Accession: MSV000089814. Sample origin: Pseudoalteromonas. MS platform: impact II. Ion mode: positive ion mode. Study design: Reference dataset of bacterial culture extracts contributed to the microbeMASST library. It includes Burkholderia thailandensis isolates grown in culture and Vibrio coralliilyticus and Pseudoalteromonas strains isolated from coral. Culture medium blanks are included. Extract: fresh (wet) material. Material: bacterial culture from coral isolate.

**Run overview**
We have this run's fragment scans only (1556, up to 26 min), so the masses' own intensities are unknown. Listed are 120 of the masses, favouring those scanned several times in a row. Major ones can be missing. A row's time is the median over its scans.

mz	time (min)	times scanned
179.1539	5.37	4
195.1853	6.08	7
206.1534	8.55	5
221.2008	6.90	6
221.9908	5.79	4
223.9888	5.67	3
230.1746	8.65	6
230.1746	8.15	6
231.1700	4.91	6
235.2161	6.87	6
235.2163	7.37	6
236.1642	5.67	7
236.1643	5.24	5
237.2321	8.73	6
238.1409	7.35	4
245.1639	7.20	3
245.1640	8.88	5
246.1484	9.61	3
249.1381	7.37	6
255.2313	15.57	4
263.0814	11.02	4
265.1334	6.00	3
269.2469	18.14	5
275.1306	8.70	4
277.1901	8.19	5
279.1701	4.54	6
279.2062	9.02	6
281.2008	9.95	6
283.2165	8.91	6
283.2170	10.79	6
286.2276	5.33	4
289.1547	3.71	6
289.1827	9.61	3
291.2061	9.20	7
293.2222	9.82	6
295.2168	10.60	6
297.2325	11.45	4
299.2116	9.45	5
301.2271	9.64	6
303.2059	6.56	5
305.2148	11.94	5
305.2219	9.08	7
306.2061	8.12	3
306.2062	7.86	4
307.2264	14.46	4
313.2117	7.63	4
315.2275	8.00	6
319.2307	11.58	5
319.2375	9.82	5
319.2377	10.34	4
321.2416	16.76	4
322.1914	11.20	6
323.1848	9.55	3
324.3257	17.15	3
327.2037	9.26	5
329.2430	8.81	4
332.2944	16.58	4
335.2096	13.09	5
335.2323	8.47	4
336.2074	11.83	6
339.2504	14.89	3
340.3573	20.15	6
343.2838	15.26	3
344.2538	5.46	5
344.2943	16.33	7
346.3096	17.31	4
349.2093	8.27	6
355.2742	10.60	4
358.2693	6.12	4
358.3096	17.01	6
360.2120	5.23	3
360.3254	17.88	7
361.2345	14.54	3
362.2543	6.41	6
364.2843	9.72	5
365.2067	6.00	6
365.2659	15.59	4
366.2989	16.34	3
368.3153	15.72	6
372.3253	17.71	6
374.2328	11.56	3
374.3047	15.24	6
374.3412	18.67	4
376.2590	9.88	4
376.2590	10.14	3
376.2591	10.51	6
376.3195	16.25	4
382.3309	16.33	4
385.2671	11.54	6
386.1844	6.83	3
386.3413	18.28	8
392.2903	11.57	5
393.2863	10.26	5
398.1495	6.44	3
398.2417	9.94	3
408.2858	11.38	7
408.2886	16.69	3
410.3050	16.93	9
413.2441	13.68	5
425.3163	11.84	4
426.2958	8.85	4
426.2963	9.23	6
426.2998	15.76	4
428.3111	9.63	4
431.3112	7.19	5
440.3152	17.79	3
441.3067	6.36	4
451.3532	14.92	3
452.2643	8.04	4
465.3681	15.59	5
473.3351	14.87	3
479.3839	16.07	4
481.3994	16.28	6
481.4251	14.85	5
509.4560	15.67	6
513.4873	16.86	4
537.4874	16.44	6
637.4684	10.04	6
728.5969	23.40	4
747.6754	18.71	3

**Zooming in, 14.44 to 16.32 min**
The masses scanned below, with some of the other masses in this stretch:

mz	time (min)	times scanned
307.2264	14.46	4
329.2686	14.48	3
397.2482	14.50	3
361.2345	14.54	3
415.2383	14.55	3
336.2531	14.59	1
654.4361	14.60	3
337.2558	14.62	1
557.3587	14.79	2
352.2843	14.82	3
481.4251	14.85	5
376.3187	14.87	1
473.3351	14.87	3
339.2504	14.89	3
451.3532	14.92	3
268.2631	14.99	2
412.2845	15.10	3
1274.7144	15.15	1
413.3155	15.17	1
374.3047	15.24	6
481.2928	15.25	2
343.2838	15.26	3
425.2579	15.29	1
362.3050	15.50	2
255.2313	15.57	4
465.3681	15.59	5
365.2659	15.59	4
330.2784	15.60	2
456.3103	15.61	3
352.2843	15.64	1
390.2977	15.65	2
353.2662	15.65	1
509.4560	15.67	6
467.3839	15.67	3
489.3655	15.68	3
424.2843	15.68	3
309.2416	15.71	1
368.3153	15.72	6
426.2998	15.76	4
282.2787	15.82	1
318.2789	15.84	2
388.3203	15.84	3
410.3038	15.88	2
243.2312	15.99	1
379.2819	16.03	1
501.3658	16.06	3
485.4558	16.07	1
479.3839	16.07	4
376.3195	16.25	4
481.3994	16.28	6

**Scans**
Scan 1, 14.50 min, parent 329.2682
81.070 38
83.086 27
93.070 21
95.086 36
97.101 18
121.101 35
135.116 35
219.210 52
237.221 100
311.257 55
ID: Likely the lipid MG 16:1 (C19H36O4, [M+H]+).
Fragment ions: 81.070 = C6H9+ | 83.086 = C6H11+ | 93.070 = C7H9+ | 95.086 = C7H11+ | 97.101 = C7H13+ | 121.101 = C9H13+ | 135.116 = C10H15+ | 219.210 = C16H27+ | 237.221 = C16H29O+ (loss of C3H8O3) | 311.257 = C19H35O3+ (loss of H2O)

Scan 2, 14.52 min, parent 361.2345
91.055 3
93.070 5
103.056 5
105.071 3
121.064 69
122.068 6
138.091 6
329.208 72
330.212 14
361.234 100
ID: Ion C20H34NaO4+, likely [M+Na]+ of C20H34O4; structure open.
Fragment ions: 91.055 = C7H7+ | 93.070 = C7H9+ | 121.064 = C8H9O+ | 329.208 = C19H30NaO3+ (loss of CH4O) | 361.234 = precursor

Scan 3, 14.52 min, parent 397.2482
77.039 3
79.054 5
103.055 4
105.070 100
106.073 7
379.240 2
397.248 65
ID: The ion is C24H33N2O3+.
Fragment ions: 79.054 = C6H7+ | 103.055 = C8H7+ | 105.070 = C8H9+ | 397.248 = precursor

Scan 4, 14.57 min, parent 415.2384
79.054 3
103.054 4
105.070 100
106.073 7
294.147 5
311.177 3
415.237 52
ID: Tentative composition C27H31N2O2+.
Fragment ions: 105.070 = C8H9+ | 294.147 = C19H20NO2+ (loss of C8H11N) | 415.237 = precursor

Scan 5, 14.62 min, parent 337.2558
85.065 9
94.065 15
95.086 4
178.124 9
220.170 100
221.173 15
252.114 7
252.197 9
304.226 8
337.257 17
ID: Tentative composition C20H34NO3+. The selected precursor is its M+1 isotope peak.

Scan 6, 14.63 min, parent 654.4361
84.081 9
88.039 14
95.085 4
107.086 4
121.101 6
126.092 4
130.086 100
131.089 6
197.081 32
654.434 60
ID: Formula candidates: C39H60NO7+, score 0.58. If C39H60NO7+: assigned ions: 197.081 C10H13O4+, 130.086 C6H12NO2+, 126.092 C7H12NO+, 121.101 C9H13+, 107.086 C8H11+, 95.085 C7H11+, 88.039 C3H6NO2+, 84.081 C5H10N+.

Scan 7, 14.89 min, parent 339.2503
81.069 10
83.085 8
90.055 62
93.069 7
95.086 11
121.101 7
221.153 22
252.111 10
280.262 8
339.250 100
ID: The ion is C18H36NaO4+. This ion alone may not settle the call.

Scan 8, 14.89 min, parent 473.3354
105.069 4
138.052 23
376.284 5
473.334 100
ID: Ion C26H46N2NaO4+, likely [M+Na]+ of C26H46N2O4; structure open. Likely class: Carboxylic acids and derivatives. This ion alone may not settle the call.
Fragment ions: 105.069 = C8H9+ | 138.052 = C5H9NNaO2+ | 376.284 = C23H38NO3+ (loss of C3H8NNaO) | 473.334 = precursor

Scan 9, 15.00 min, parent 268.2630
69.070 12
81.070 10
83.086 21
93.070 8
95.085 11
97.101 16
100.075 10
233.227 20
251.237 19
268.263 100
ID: Tentatively the lipid FA 17:1 amide (C17H33NO, [M+H]+).
Fragment ions: 69.070 = C5H9+ (loss of C12H25NO) | 81.070 = C6H9+ (loss of C11H25NO) | 83.086 = C6H11+ (loss of C11H23NO) | 93.070 = C7H9+ | 95.085 = C7H11+ (loss of C10H23NO) | 97.101 = C7H13+ (loss of C10H21NO) | 100.075 = C5H10NO+ (loss of C12H24) | 233.227 = C17H29+ (loss of H2O + NH3) | 251.237 = C17H31O+ (loss of NH3) | 268.263 = precursor

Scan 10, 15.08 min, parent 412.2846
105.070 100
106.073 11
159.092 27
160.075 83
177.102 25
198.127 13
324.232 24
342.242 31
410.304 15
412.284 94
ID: [M+H]+ of C26H37NO3; best candidate, uncertain: Fesoterodine, CC(C)C(=O)Oc1ccc(CO)cc1C(CCN(C(C)C)C(C)C)c1ccccc1.
Fragment ions: 105.070 = C8H9+ | 160.075 = C10H10NO+ | 198.127 = C14H16N+ | 324.232 = C22H30NO+ (loss of C4H8O2) | 342.242 = C22H32NO2+ (loss of C4H6O) | 412.284 = precursor
Candidates for C26H37NO3 [M+H]+, with the chance of each: Fesoterodine, CC(C)C(=O)Oc1ccc(CO)cc1C(CCN(C(C)C)C(C)C)c1ccccc1 (0.65) | something else (0.35)

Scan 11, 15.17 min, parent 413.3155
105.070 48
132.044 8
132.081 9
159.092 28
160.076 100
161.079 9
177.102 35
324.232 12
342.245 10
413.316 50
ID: Ion C26H41N2O2+, likely [M+H]+ of C26H40N2O2; structure open.
Fragment ions: 105.070 = C8H9+ | 132.044 = C8H6NO+ | 132.081 = C9H10N+ | 159.092 = C10H11N2+ | 160.076 = C10H10NO+ | 177.102 = C10H13N2O+ | 324.232 = C22H30NO+ (loss of C4H11NO) | 413.316 = precursor

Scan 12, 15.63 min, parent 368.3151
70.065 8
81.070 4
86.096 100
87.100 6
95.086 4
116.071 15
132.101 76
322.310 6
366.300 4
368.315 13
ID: Lipid FA 16:1 amide of leucine (C22H41NO3, [M+H]+); chains and positions are not fixed.
Fragment ions: 70.065 = C4H8N+ | 81.070 = C6H9+ | 86.096 = C5H12N+ | 95.086 = C7H11+ | 116.071 = C5H10NO2+ | 132.101 = C6H14NO2+ | 322.310 = C21H40NO+ (loss of CH2O2) | 368.315 = precursor

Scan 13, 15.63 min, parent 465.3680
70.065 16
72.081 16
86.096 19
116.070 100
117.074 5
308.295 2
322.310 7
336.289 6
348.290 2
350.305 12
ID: Ion C27H49N2O4+, likely [M+H]+ of C27H48N2O4; structure open.
Fragment ions: 70.065 = C4H8N+ | 72.081 = C4H10N+ | 86.096 = C5H12N+ | 116.070 = C5H10NO2+ | 322.310 = C21H40NO+ (loss of C6H9NO3) | 336.289 = C21H38NO2+ (loss of C6H11NO2) | 350.305 = C22H40NO2+ (loss of C5H9NO2)

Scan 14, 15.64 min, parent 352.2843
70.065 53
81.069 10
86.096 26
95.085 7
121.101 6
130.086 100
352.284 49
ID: The ion is C21H38NO3+.
Fragment ions: 70.065 = C4H8N+ | 81.069 = C6H9+ | 86.096 = C5H12N+ | 95.085 = C7H11+ | 121.101 = C9H13+ | 130.086 = C6H12NO2+ | 352.284 = precursor

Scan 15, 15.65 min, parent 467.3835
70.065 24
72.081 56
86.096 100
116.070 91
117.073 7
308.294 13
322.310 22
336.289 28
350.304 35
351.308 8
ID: Ion C27H51N2O4+, likely [M+H]+ of C27H50N2O4; structure open.
Fragment ions: 70.065 = C4H8N+ | 72.081 = C4H10N+ | 86.096 = C5H12N+ | 116.070 = C5H10NO2+ | 308.294 = C20H38NO+ (loss of C7H13NO3) | 322.310 = C21H40NO+ (loss of C6H11NO3) | 336.289 = C21H38NO2+ (loss of C6H13NO2) | 350.304 = C22H40NO2+ (loss of C5H11NO2)

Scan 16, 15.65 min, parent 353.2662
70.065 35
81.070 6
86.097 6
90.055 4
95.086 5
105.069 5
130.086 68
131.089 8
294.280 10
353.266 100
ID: By mass alone: 130.086 C6H12NO2+, 105.069 C8H9+, 90.055 C3H8NO2+, 81.070 C6H9+, 70.065 C4H8N+. Often a marker: 70.065 (proline immonium); isomers are possible.

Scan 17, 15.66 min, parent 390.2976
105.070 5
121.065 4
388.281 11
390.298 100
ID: Appears at about the same time as scan 12, and the two masses fit one molecule, C22H41NO3, as [M+H]+ there and [M+Na]+ here. Without that clue: Tentative composition C24H40NO3+. This scan alone may not settle the call.

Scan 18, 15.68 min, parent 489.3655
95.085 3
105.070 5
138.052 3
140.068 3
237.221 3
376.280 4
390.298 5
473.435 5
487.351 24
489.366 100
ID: Comes out with scan 15, and together they fit one molecule, C27H50N2O4, as [M+H]+ there and [M+Na]+ here. So this ion is probably C27H50N2NaO4+.

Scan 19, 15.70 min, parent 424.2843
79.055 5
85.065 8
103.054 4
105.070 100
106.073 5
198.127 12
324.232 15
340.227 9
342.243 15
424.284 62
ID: The ion is C27H38NO3+.
Fragment ions: 79.055 = C6H7+ | 85.065 = C5H9O+ | 105.070 = C8H9+ | 198.127 = C14H16N+ | 324.232 = C22H30NO+ (loss of C5H8O2) | 340.227 = C22H30NO2+ (loss of C5H8O) | 342.243 = C22H32NO2+ (loss of C5H6O) | 424.284 = precursor

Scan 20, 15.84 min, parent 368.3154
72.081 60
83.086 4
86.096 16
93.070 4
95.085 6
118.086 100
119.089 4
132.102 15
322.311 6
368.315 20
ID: Tentatively the lipid FA 16:1 amide of leucine (C22H41NO3, [M+H]+).
Fragment ions: 72.081 = C4H10N+ | 86.096 = C5H12N+ | 95.085 = C7H11+ | 118.086 = C5H12NO2+ | 132.102 = C6H14NO2+ | 322.311 = C21H40NO+ (loss of CH2O2) | 368.315 = precursor

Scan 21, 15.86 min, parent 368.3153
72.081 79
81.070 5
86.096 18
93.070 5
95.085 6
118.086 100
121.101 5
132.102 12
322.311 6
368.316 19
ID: Tentatively the lipid FA 16:1 amide of leucine (C22H41NO3, [M+H]+).
Fragment ions: 72.081 = C4H10N+ | 81.070 = C6H9+ | 86.096 = C5H12N+ | 93.070 = C7H9+ | 95.085 = C7H11+ | 118.086 = C5H12NO2+ | 121.101 = C9H13+ | 132.102 = C6H14NO2+ | 322.311 = C21H40NO+ (loss of CH2O2) | 368.316 = precursor

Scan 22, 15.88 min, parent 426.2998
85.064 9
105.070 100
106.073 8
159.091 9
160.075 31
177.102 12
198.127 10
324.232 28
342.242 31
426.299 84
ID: The ion is C27H40NO3+.
Fragment ions: 85.064 = C5H9O+ | 105.070 = C8H9+ | 160.075 = C10H10NO+ | 198.127 = C14H16N+ | 324.232 = C22H30NO+ (loss of C5H10O2) | 342.242 = C22H32NO2+ (loss of C5H8O) | 426.299 = precursor

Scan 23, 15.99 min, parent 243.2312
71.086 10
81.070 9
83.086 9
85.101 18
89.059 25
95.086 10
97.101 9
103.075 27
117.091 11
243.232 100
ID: Tentatively the lipid FA 15:0 (C15H30O2, [M+H]+).
Fragment ions: 71.086 = C5H11+ (loss of C10H20O2) | 81.070 = C6H9+ | 83.086 = C6H11+ (loss of C9H20O2) | 85.101 = C6H13+ (loss of C9H18O2) | 95.086 = C7H11+ | 97.101 = C7H13+ (loss of C8H18O2) | 103.075 = C5H11O2+ (loss of C10H20) | 117.091 = C6H13O2+ (loss of C9H18) | 243.232 = precursor

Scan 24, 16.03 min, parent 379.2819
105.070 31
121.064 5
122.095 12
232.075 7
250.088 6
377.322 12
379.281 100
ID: The ion is C21H40NaO4+. This ion alone may not settle the call.

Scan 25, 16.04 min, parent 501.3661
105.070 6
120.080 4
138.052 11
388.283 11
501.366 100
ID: Ion C28H50N2NaO4+, likely [M+Na]+ of C28H50N2O4; structure open.
Fragment ions: 105.070 = C8H9+ | 120.080 = C8H10N+ | 138.052 = C5H9NNaO2+ | 501.366 = precursor

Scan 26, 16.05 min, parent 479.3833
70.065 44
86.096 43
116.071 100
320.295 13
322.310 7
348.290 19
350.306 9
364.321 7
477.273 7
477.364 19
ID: Comes out with scan 25, and together they fit one molecule, C28H50N2O4, as [M+Na]+ there and [M+H]+ here. The ion is then C28H51N2O4+.
Fragment ions: 70.065 = C4H8N+ | 86.096 = C5H12N+ | 116.071 = C5H10NO2+ | 320.295 = C21H38NO+ (loss of C7H13NO3) | 322.310 = C21H40NO+ (loss of C7H11NO3) | 348.290 = C22H38NO2+ (loss of C6H13NO2) | 350.306 = C22H40NO2+ (loss of C6H11NO2) | 364.321 = C23H42NO2+ (loss of C5H9NO2)

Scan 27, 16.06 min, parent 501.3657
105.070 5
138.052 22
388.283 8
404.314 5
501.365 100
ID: Ion C28H50N2NaO4+, likely [M+Na]+ of C28H50N2O4; structure open.
Fragment ions: 105.070 = C8H9+ | 138.052 = C5H9NNaO2+ | 501.365 = precursor

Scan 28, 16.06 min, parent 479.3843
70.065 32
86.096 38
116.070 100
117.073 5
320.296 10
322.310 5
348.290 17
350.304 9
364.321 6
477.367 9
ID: Comes out with scan 25, and together they fit one molecule, C28H50N2O4, as [M+Na]+ there and [M+H]+ here. That would make the ion C28H51N2O4+.
Fragment ions: 70.065 = C4H8N+ | 86.096 = C5H12N+ | 116.070 = C5H10NO2+ | 320.296 = C21H38NO+ (loss of C7H13NO3) | 322.310 = C21H40NO+ (loss of C7H11NO3) | 348.290 = C22H38NO2+ (loss of C6H13NO2) | 350.304 = C22H40NO2+ (loss of C6H11NO2) | 364.321 = C23H42NO2+ (loss of C5H9NO2)

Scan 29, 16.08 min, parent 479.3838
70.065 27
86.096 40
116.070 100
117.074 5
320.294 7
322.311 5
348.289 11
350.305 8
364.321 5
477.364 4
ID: Elutes with scan 25, and together they fit one molecule, C28H50N2O4, as [M+Na]+ there and [M+H]+ here. So this ion is probably C28H51N2O4+.
Fragment ions: 70.065 = C4H8N+ | 86.096 = C5H12N+ | 116.070 = C5H10NO2+ | 320.294 = C21H38NO+ (loss of C7H13NO3) | 322.311 = C21H40NO+ (loss of C7H11NO3) | 348.289 = C22H38NO2+ (loss of C6H13NO2) | 350.305 = C22H40NO2+ (loss of C6H11NO2) | 364.321 = C23H42NO2+ (loss of C5H9NO2)

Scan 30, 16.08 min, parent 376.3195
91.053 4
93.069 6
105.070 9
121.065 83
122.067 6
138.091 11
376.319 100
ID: Likely N-[2-(4-hydroxyphenyl)ethyl]hexadecanamide, CCCCCCCCCCCCCCCC(=O)NCCc1ccc(O)cc1 or a close isomer (C24H41NO2, [M+H]+).
Fragment ions: 91.053 = C7H7+ | 93.069 = C7H9+ | 105.070 = C8H9+ | 121.065 = C8H9O+ | 138.091 = C8H12NO+ | 376.319 = precursor
Candidates for C24H41NO2 [M+H]+, with the chance of each: N-[2-(4-hydroxyphenyl)ethyl]hexadecanamide, CCCCCCCCCCCCCCCC(=O)NCCc1ccc(O)cc1 (0.48) | something else (0.52)

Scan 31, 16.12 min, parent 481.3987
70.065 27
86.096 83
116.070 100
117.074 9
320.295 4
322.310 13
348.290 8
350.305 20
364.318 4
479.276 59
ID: Ion C28H53N2O4+, likely [M+H]+ of C28H52N2O4; structure open.
Fragment ions: 70.065 = C4H8N+ | 86.096 = C5H12N+ | 116.070 = C5H10NO2+ | 320.295 = C21H38NO+ (loss of C7H15NO3) | 322.310 = C21H40NO+ (loss of C7H13NO3) | 348.290 = C22H38NO2+ (loss of C6H15NO2) | 350.305 = C22H40NO2+ (loss of C6H13NO2)

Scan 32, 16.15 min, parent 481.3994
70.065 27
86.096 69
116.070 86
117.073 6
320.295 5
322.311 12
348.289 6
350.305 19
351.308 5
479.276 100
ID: Ion C28H53N2O4+, likely [M+H]+ of C28H52N2O4; structure open.
Fragment ions: 70.065 = C4H8N+ | 86.096 = C5H12N+ | 116.070 = C5H10NO2+ | 320.295 = C21H38NO+ (loss of C7H15NO3) | 322.311 = C21H40NO+ (loss of C7H13NO3) | 348.289 = C22H38NO2+ (loss of C6H15NO2) | 350.305 = C22H40NO2+ (loss of C6H13NO2)

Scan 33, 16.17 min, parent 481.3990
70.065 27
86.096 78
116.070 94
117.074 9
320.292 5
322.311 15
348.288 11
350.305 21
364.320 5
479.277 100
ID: Ion C28H53N2O4+, likely [M+H]+ of C28H52N2O4; structure open.
Fragment ions: 70.065 = C4H8N+ | 86.096 = C5H12N+ | 116.070 = C5H10NO2+ | 322.311 = C21H40NO+ (loss of C7H13NO3) | 348.288 = C22H38NO2+ (loss of C6H15NO2) | 350.305 = C22H40NO2+ (loss of C6H13NO2) | 364.320 = C23H42NO2+ (loss of C5H11NO2)

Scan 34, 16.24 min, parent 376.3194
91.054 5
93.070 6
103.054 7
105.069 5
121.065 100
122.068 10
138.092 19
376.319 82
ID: Likely N-[2-(4-hydroxyphenyl)ethyl]hexadecanamide, CCCCCCCCCCCCCCCC(=O)NCCc1ccc(O)cc1 or a close isomer (C24H41NO2, [M+H]+). Likely class: Phenols.
Fragment ions: 91.054 = C7H7+ | 93.070 = C7H9+ | 103.054 = C8H7+ | 105.069 = C8H9+ | 121.065 = C8H9O+ | 138.092 = C8H12NO+ | 376.319 = precursor
Candidates for C24H41NO2 [M+H]+, with the chance of each: N-[2-(4-hydroxyphenyl)ethyl]hexadecanamide, CCCCCCCCCCCCCCCC(=O)NCCc1ccc(O)cc1 (0.48) | something else (0.52)

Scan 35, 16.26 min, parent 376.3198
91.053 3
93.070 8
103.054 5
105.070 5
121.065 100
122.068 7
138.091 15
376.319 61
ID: Likely N-[2-(4-hydroxyphenyl)ethyl]hexadecanamide, CCCCCCCCCCCCCCCC(=O)NCCc1ccc(O)cc1 or a close isomer (C24H41NO2, [M+H]+).
Fragment ions: 93.070 = C7H9+ | 103.054 = C8H7+ | 105.070 = C8H9+ | 121.065 = C8H9O+ | 138.091 = C8H12NO+ | 376.319 = precursor
Candidates for C24H41NO2 [M+H]+, with the chance of each: N-[2-(4-hydroxyphenyl)ethyl]hexadecanamide, CCCCCCCCCCCCCCCC(=O)NCCc1ccc(O)cc1 (0.48) | something else (0.52)

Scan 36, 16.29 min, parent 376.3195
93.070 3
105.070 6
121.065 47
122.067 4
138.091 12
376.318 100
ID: Formula candidates: C24H42NO2+, score 0.63. The first would be C24H41NO2 as [M+H]+. If C24H42NO2+: assigned ions: 138.091 C8H12NO+, 121.065 C8H9O+, 105.070 C8H9+, 93.070 C7H9+.

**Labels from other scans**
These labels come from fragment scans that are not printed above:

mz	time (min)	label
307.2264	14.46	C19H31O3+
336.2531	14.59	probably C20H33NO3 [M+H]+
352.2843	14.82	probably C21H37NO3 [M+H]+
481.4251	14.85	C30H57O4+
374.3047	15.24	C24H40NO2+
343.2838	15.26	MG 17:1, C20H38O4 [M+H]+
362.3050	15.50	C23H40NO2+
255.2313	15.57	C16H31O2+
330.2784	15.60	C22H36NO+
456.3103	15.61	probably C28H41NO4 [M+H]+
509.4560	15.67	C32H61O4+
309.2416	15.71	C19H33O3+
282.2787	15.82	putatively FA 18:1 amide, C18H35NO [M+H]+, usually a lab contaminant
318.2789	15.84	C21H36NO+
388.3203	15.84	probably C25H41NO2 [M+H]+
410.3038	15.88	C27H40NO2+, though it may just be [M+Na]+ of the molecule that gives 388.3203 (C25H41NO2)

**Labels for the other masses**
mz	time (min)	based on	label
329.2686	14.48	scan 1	likely MG 16:1, C19H36O4 [M+H]+
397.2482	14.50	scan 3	C24H33N2O3+
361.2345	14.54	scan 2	probably C20H34O4 [M+Na]+
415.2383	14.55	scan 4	tentatively C27H31N2O2+
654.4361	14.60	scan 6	unknown
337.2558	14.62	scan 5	perhaps an isotope peak of C20H34NO3+
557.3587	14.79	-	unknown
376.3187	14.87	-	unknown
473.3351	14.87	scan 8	probably C26H46N2O4 [M+Na]+
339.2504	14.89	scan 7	probably C18H36NaO4+
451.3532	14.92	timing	probably [M+H]+ of the molecule that gives 473.3351 (C26H46N2O4)
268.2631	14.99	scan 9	tentatively FA 17:1 amide, C17H33NO [M+H]+, usually a lab contaminant
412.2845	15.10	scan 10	tentatively Fesoterodine, C26H37NO3 [M+H]+
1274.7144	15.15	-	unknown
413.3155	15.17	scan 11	probably C26H40N2O2 [M+H]+
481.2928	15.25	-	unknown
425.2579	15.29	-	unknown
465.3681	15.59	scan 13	probably C27H48N2O4 [M+H]+
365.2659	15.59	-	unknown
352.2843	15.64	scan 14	C21H38NO3+
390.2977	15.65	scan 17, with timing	tentatively C24H40NO3+, though it may just be [M+Na]+ of the molecule that gives 368.3153 (FA 16:1 amide of leucine)
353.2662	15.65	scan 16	unknown
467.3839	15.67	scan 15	probably C27H50N2O4 [M+H]+
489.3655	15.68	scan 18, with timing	probably [M+Na]+ of the molecule that gives 467.3839 (C27H50N2O4)
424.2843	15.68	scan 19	C27H38NO3+
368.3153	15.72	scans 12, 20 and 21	FA 16:1 amide of leucine, C22H41NO3 [M+H]+
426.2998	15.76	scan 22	C27H40NO3+
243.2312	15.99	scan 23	tentatively FA 15:0, C15H30O2 [M+H]+
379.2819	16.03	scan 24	probably C21H40NaO4+
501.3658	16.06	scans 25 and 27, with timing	probably [M+Na]+ of the molecule that gives 479.3839 (C28H50N2O4)
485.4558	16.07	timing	probably [2M+H]+ of the molecule that gives 243.2312 (tentatively FA 15:0)
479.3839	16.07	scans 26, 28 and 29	probably C28H50N2O4 [M+H]+
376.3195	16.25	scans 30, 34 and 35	likely N-[2-(4-hydroxyphenyl)ethyl]hexadecanamide or an isomer, C24H41NO2 [M+H]+
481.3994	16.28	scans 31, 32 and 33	probably C28H52N2O4 [M+H]+

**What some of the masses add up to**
- At 14.87 min, 2 masses probably come from one molecule, C26H46N2O4: 473.3351 [M+Na]+ and 451.3532 [M+H]+.
- At 15.67 min, 2 masses probably come from one molecule, C27H50N2O4: 467.3839 [M+H]+ and 489.3655 [M+Na]+.
- At 15.99 min, 2 masses probably come from one molecule, tentatively FA 15:0 (C15H30O2): 243.2312 [M+H]+ and 485.4558 [2M+H]+.
- At 16.07 min, 2 masses probably come from one molecule, C28H50N2O4: 479.3839 [M+H]+ and 501.3658 [M+Na]+.